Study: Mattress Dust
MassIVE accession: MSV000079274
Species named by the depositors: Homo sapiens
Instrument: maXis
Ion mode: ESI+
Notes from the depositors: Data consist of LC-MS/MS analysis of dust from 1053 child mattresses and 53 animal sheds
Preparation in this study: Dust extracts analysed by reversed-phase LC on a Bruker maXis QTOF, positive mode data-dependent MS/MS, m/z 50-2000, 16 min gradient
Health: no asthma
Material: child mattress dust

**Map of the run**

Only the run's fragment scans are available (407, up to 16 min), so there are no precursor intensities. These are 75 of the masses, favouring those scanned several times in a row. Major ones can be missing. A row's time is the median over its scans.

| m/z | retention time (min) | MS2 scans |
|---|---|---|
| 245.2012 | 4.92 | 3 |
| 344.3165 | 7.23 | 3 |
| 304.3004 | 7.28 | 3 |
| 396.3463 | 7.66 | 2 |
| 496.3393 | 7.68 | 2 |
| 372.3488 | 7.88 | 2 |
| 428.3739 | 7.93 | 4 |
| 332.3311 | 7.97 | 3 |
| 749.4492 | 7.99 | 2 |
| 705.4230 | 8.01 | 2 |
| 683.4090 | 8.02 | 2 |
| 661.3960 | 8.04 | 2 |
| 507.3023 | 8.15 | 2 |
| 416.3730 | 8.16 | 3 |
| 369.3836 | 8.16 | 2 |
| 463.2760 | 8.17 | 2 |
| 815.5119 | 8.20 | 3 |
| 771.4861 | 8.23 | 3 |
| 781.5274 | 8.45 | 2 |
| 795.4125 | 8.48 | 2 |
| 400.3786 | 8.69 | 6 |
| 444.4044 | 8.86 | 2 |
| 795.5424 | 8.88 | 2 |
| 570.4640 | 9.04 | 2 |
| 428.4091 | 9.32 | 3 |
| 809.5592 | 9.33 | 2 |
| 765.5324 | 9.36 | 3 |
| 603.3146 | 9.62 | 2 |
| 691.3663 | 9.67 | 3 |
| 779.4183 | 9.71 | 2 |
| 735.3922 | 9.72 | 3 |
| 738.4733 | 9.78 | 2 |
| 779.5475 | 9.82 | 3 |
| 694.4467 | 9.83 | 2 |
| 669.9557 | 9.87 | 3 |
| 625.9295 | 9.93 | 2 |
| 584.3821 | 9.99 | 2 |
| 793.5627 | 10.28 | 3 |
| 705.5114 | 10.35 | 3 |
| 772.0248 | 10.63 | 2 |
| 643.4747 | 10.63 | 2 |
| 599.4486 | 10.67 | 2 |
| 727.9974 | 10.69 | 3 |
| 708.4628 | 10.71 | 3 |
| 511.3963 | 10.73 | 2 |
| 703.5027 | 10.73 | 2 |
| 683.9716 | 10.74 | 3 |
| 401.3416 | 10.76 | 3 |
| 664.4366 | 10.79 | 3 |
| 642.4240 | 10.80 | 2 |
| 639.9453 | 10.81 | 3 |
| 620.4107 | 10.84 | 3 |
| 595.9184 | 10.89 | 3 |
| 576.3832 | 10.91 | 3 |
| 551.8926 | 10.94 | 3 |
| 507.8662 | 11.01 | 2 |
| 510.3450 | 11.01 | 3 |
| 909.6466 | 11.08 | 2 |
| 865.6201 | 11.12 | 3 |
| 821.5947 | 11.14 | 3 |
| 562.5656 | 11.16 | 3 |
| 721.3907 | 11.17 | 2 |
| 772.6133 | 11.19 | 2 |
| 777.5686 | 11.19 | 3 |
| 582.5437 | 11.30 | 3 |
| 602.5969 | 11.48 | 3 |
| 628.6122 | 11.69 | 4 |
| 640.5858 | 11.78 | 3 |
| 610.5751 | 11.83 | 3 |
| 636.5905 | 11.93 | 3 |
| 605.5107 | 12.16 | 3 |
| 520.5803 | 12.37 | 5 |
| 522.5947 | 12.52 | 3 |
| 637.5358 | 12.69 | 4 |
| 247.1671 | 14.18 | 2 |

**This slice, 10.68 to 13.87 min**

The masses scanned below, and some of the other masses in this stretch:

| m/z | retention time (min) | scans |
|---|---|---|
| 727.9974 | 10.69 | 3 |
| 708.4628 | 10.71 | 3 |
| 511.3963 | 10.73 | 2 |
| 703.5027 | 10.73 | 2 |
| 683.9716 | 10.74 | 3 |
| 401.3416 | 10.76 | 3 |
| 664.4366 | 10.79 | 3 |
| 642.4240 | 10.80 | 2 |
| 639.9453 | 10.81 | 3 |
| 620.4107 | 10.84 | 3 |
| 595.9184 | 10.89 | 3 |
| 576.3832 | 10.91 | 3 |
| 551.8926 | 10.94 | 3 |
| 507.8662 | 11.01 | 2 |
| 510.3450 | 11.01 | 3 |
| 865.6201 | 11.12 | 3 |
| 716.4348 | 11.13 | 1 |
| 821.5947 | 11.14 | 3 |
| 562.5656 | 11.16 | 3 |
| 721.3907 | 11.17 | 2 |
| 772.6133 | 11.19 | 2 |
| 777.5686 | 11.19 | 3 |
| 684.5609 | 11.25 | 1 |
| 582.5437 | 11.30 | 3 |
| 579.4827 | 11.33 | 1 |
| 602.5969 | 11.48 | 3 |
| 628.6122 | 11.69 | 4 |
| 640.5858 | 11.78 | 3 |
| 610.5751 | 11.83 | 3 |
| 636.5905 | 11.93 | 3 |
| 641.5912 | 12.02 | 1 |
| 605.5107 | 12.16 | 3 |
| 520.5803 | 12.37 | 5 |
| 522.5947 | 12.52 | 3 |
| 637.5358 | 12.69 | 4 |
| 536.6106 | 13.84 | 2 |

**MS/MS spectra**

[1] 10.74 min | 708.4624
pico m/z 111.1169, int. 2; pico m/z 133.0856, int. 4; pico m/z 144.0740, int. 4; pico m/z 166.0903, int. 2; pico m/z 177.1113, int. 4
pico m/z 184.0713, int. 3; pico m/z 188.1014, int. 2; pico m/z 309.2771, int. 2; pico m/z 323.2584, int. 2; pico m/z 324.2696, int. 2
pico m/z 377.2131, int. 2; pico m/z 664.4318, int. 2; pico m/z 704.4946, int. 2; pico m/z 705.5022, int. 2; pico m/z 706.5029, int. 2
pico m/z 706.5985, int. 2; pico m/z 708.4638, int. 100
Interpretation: Precursor ion composition C39H67NO8P+; no structure assigned.
Annotated peaks: 708.4638 = C39H67NO8P+ precursor | 664.4318 = C37H63NO7P+ | 323.2584 = C20H35O3+ | 309.2771 = C20H37O2+ | 184.0713 = C5H15NO4P+ | 111.1169 = C8H15+

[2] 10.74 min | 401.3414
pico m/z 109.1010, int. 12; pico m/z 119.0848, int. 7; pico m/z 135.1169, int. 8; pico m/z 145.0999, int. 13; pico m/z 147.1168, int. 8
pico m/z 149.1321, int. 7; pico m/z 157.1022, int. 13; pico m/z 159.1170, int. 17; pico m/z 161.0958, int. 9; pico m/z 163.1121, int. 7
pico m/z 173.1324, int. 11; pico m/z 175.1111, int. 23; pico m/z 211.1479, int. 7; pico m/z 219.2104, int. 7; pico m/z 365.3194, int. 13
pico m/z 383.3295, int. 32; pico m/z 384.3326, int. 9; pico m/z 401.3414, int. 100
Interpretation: C27H45O2+; most likely C27H44O2 as [M+H]+. No structure assigned.
Annotated peaks: 401.3414 = C27H45O2+ precursor | 383.3295 = C27H43O+ | 365.3194 = C27H41+ | 219.2104 = C16H27+ | 211.1479 = C16H19+ | 175.1111 = C12H15O+ | 173.1324 = C13H17+ | 163.1121 = C11H15O+ | 161.0958 = C11H13O+ | 159.1170 = C12H15+ | 157.1022 = C12H13+ | 149.1321 = C11H17+ | 147.1168 = C11H15+ | 145.0999 = C11H13+ | 135.1169 = C10H15+ | 119.0848 = C9H11+ | 109.1010 = C8H13+

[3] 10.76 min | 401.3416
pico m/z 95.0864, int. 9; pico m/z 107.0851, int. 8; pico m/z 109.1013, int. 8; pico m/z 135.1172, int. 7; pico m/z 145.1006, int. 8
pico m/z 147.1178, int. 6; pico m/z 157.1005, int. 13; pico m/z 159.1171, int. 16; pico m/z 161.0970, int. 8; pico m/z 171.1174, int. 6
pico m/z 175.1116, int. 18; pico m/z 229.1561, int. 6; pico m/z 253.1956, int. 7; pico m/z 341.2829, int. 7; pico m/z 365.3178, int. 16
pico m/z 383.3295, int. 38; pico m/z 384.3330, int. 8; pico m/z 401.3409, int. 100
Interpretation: C27H45O2+; most likely C27H44O2 as [M+H]+. No structure assigned. Class: Steroids and steroid derivatives.
Structure candidates for C27H44O2 [M+H]+, most likely first: 7-Oxocholesterol, CC(C)CCCC(C)C1CCC2C3C(=O)C=C4CC(O)CCC4(C)C3CCC12C (0.38) | Cholesta-5,7-diene-1,3-diol, CC(C)CCCC(C)C1CCC2C3=CC=C4CC(O)CC(O)C4(C)C3CCC21C (0.12) | CC(C)CCCC(C)C1CCC2C3=C(C(=O)CC21C)C1(C)CCC(O)CC1CC3 (0.06) | CC(C)CCCC(C)C1CCC2C3C(=O)C=C4CCCC(O)C4(C)C3CCC12C (0.04) | something else (0.40)
Annotated peaks: 401.3409 = C27H45O2+ precursor | 383.3295 = C27H43O+ | 365.3178 = C27H41+ | 341.2829 = C24H37O+ | 229.1561 = C16H21O+ | 175.1116 = C12H15O+ | 171.1174 = C13H15+ | 161.0970 = C11H13O+ | 159.1171 = C12H15+ | 157.1005 = C12H13+ | 147.1178 = C11H15+ | 145.1006 = C11H13+ | 135.1172 = C10H15+ | 109.1013 = C8H13+ | 107.0851 = C8H11+ | 95.0864 = C7H11+

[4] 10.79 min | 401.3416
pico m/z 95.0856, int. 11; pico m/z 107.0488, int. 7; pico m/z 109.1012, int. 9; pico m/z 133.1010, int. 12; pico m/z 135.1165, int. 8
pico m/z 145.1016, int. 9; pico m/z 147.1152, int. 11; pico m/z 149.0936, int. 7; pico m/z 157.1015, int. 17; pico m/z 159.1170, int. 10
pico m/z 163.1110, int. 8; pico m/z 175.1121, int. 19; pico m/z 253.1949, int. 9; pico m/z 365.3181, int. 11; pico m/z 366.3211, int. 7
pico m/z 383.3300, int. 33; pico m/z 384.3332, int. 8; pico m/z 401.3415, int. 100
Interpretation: C27H45O2+; most likely C27H44O2 as [M+H]+. No structure assigned.
Structure candidates for C27H44O2 [M+H]+, most likely first: 7-Oxocholesterol, CC(C)CCCC(C)C1CCC2C3C(=O)C=C4CC(O)CCC4(C)C3CCC12C (0.24) | alfacalcidol, C=C1C(=CC=C2CCCC3(C)C2CCC3C(C)CCCC(C)C)CC(O)CC1O (0.06) | CC(C)CCCC(C)C1CCC2C3=C(C(=O)CC21C)C1(C)CCC(O)CC1CC3 (0.06) | Cholesta-5,7-diene-1,3-diol, CC(C)CCCC(C)C1CCC2C3=CC=C4CC(O)CC(O)C4(C)C3CCC21C (0.05) | cholesta-5,7-dien-3beta,4beta-diol, CC(C)CCCC(C)C1CCC2C3=CC=C4C(O)C(O)CCC4(C)C3CCC21C (0.05) | something else (0.54)
Annotated peaks: 401.3415 = C27H45O2+ precursor | 383.3300 = C27H43O+ | 365.3181 = C27H41+ | 175.1121 = C12H15O+ | 163.1110 = C11H15O+ | 159.1170 = C12H15+ | 157.1015 = C12H13+ | 147.1152 = C11H15+ | 145.1016 = C11H13+ | 135.1165 = C10H15+ | 109.1012 = C8H13+ | 107.0488 = C7H7O+ | 95.0856 = C7H11+

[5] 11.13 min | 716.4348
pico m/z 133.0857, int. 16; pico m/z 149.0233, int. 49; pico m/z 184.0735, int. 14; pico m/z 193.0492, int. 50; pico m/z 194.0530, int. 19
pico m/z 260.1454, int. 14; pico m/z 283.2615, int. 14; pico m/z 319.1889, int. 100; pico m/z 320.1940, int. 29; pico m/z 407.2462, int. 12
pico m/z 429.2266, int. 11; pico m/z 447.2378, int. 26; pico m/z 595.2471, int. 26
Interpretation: Tentative formulas, best first: C38H63NNaO10+, score 0.20. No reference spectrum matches.

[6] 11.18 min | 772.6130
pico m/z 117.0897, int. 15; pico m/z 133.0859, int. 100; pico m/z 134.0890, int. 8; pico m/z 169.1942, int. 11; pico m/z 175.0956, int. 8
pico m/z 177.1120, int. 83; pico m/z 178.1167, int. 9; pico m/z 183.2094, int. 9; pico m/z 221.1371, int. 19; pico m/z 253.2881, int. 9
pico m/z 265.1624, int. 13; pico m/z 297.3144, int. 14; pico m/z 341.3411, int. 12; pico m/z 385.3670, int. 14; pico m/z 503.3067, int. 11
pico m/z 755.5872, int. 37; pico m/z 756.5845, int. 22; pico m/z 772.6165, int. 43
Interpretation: The ion is C40H86NO12+.
Annotated peaks: 772.6165 = C40H86NO12+ precursor | 756.5845 = C39H82NO12+ | 755.5872 = C40H83O12+ | 503.3067 = C22H47O12+ | 385.3670 = C24H49O3+ | 341.3411 = C22H45O2+ | 297.3144 = C20H41O+ | 265.1624 = C12H25O6+ | 253.2881 = C18H37+ | 221.1371 = C10H21O5+ | 183.2094 = C13H27+ | 175.0956 = C8H15O4+ | 169.1942 = C12H25+ | 117.0897 = C6H13O2+

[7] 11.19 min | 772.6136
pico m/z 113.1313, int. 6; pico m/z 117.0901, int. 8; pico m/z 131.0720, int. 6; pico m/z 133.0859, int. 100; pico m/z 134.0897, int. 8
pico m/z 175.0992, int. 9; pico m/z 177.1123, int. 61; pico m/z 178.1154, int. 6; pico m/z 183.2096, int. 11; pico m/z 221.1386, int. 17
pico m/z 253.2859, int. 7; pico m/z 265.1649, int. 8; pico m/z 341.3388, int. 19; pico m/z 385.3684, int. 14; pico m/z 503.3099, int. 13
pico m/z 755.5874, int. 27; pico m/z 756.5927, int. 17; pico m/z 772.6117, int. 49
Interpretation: C40H86NO12+; most likely C40H82O12 as [M+NH4]+. No structure assigned. Class: Organooxygen compounds.
Structure candidates for C40H82O12 [M+NH4]+, most likely first: CCCCCCCCCCCCCCCCCCOCCOCCOCCOCCOCCOCCOCCOCCOCCOCCOCCO (0.45) | something else (0.55)
Annotated peaks: 772.6117 = C40H86NO12+ precursor | 755.5874 = C40H83O12+ | 503.3099 = C22H47O12+ | 385.3684 = C24H49O3+ | 341.3388 = C22H45O2+ | 265.1649 = C12H25O6+ | 253.2859 = C18H37+ | 221.1386 = C10H21O5+ | 183.2096 = C13H27+ | 117.0901 = C6H13O2+ | 113.1313 = C8H17+

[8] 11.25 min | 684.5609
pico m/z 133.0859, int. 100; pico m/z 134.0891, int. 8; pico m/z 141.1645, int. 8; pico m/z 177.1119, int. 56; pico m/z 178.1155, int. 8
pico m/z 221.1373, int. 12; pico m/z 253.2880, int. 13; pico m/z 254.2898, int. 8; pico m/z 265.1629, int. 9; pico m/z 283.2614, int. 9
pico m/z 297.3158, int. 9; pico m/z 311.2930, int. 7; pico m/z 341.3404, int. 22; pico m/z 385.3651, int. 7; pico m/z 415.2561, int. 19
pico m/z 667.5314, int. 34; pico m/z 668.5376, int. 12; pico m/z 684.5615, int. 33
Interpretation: C36H78NO10+; most likely C36H74O10 as [M+NH4]+. No structure assigned. Class: Organooxygen compounds.
Structure candidates for C36H74O10 [M+NH4]+, most likely first: CCCCCCCCCCCCCCCCCCOCCOCCOCCOCCOCCOCCOCCOCCOCCO (0.50) | something else (0.50)
Annotated peaks: 684.5615 = C36H78NO10+ precursor | 667.5314 = C36H75O10+ | 415.2561 = C18H39O10+ | 341.3404 = C22H45O2+ | 311.2930 = C20H39O2+ | 297.3158 = C20H41O+ | 283.2614 = C18H35O2+ | 265.1629 = C12H25O6+ | 253.2880 = C18H37+ | 141.1645 = C10H21+

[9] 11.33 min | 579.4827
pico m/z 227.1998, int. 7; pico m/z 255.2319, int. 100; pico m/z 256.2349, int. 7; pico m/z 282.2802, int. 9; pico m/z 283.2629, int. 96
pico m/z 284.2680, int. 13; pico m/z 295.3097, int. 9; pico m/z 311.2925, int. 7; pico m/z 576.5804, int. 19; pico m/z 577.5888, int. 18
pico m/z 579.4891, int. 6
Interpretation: Tentative composition C32H67O8+. This ion alone may not settle the call.
Annotated peaks: 579.4891 = C32H67O8+ precursor | 311.2925 = C20H39O2+ | 283.2629 = C18H35O2+ | 255.2319 = C16H31O2+ | 227.1998 = C14H27O2+

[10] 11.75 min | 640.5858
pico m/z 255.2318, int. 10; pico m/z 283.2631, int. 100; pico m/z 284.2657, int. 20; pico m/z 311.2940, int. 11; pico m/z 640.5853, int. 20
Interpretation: Tentative composition C39H78NO5+.
Annotated peaks: 640.5853 = C39H78NO5+ precursor | 311.2940 = C20H39O2+ | 283.2631 = C18H35O2+ | 255.2318 = C16H31O2+

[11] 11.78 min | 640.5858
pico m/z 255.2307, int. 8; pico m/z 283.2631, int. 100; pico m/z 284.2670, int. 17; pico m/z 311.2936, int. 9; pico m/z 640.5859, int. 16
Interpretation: Tentative composition C39H78NO5+.
Annotated peaks: 640.5859 = C39H78NO5+ precursor | 311.2936 = C20H39O2+ | 283.2631 = C18H35O2+ | 255.2307 = C16H31O2+

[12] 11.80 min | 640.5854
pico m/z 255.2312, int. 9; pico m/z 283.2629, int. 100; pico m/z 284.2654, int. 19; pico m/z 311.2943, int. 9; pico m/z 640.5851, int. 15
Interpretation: Tentative composition C39H78NO5+.
Annotated peaks: 640.5851 = C39H78NO5+ precursor | 311.2943 = C20H39O2+ | 283.2629 = C18H35O2+ | 255.2312 = C16H31O2+

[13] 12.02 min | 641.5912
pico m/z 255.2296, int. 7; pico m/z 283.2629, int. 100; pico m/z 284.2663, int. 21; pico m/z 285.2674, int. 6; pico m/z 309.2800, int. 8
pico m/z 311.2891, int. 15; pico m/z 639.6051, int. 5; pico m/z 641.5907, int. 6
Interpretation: Tentative composition C39H78NO5+. What was isolated is the M+1 isotope of that ion.

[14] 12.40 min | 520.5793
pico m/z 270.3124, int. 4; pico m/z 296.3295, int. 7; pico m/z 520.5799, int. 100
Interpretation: Tentative composition C36H74N+. A better scan would help confirm this.
Structure candidates, most likely first: hexadecyl-dimethyl-[(E)-octadec-9-enyl]azanium, CCCCCCCCC=CCCCCCCCC[N+](C)(C)CCCCCCCCCCCCCCCC as [M]+ (0.33) | N-octadec-1-enyloctadecan-1-amine, CCCCCCCCCCCCCCCCC=CNCCCCCCCCCCCCCCCCCC as [M+H]+ (0.03) | something else (0.64)
Annotated peaks: 520.5799 = C36H74N+ precursor | 296.3295 = C20H42N+ | 270.3124 = C18H40N+

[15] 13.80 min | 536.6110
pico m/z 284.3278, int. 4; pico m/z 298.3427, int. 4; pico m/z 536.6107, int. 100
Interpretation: The ion is C37H78N+. A better scan would help confirm this.
Structure candidates, most likely first: N-methyl-N-octadecyloctadecan-1-amine, CCCCCCCCCCCCCCCCCCN(C)CCCCCCCCCCCCCCCCCC as [M+H]+ (0.17) | heptadecyl-dimethyl-octadecylazanium, CCCCCCCCCCCCCCCCCC[N+](C)(C)CCCCCCCCCCCCCCCCC as [M]+ (0.14) | something else (0.69)
Annotated peaks: 536.6107 = C37H78N+ precursor | 284.3278 = C19H42N+

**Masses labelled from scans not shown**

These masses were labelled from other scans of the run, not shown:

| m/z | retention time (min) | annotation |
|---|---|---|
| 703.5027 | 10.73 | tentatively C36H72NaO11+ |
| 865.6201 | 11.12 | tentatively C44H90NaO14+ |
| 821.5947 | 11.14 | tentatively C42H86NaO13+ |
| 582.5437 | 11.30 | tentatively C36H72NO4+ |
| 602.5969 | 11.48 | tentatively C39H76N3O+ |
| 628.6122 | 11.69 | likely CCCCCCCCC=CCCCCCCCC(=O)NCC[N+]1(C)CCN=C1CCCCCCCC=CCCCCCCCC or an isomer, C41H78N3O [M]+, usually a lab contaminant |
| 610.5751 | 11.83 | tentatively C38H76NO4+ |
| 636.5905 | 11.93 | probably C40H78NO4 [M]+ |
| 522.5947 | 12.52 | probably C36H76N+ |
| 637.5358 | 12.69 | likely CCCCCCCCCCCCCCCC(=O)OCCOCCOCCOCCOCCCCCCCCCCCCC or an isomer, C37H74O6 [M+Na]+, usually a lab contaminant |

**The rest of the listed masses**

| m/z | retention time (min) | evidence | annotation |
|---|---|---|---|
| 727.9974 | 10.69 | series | likely a PEG-type polymer or detergent, one of a series with steps of C2H4O |
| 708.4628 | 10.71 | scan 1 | C39H67NO8P+, in a PEG-type series, so probably a contaminant |
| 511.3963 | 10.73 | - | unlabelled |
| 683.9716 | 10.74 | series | likely a PEG-type polymer or detergent, one of a series with steps of C2H4O |
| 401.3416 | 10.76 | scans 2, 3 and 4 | probably C27H44O2 [M+H]+ |
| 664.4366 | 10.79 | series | likely a PEG-type polymer or detergent, one of a series with steps of C2H4O |
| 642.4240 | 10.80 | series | likely a PEG-type polymer or detergent, one of a series with steps of C2H4O |
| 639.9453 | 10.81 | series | likely a PEG-type polymer or detergent, one of a series with steps of C2H4O |
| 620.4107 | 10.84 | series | likely a PEG-type polymer or detergent, one of a series with steps of C2H4O |
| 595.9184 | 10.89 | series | likely a PEG-type polymer or detergent, one of a series with steps of C2H4O |
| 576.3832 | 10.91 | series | likely a PEG-type polymer or detergent, one of a series with steps of C2H4O |
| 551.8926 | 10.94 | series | likely a PEG-type polymer or detergent, one of a series with steps of C2H4O |
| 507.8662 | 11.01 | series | likely a PEG-type polymer or detergent, one of a series with steps of C2H4O |
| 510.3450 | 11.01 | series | likely a PEG-type polymer or detergent, one of a series with steps of C2H4O |
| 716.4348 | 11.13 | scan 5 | unlabelled |
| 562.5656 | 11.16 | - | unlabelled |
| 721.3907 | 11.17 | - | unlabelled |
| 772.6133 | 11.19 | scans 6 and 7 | probably C40H82O12 [M+NH4]+ |
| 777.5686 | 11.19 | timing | probably [M+Na]+ of the molecule that gives 772.6133 (C40H82O12) |
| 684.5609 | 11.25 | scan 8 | probably C36H74O10 [M+NH4]+ |
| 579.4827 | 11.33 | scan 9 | tentatively C32H67O8+ |
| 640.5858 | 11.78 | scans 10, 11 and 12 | tentatively C39H78NO5+ |
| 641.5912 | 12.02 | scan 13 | perhaps an isotope peak of C39H78NO5+ |
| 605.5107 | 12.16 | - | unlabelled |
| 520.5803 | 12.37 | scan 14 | tentatively C36H74N+ |
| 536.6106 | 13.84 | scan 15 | probably C37H78N+ |

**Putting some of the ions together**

- At 11.19 min, 2 masses probably come from one molecule, C40H82O12: 772.6133 [M+NH4]+ and 777.5686 [M+Na]+.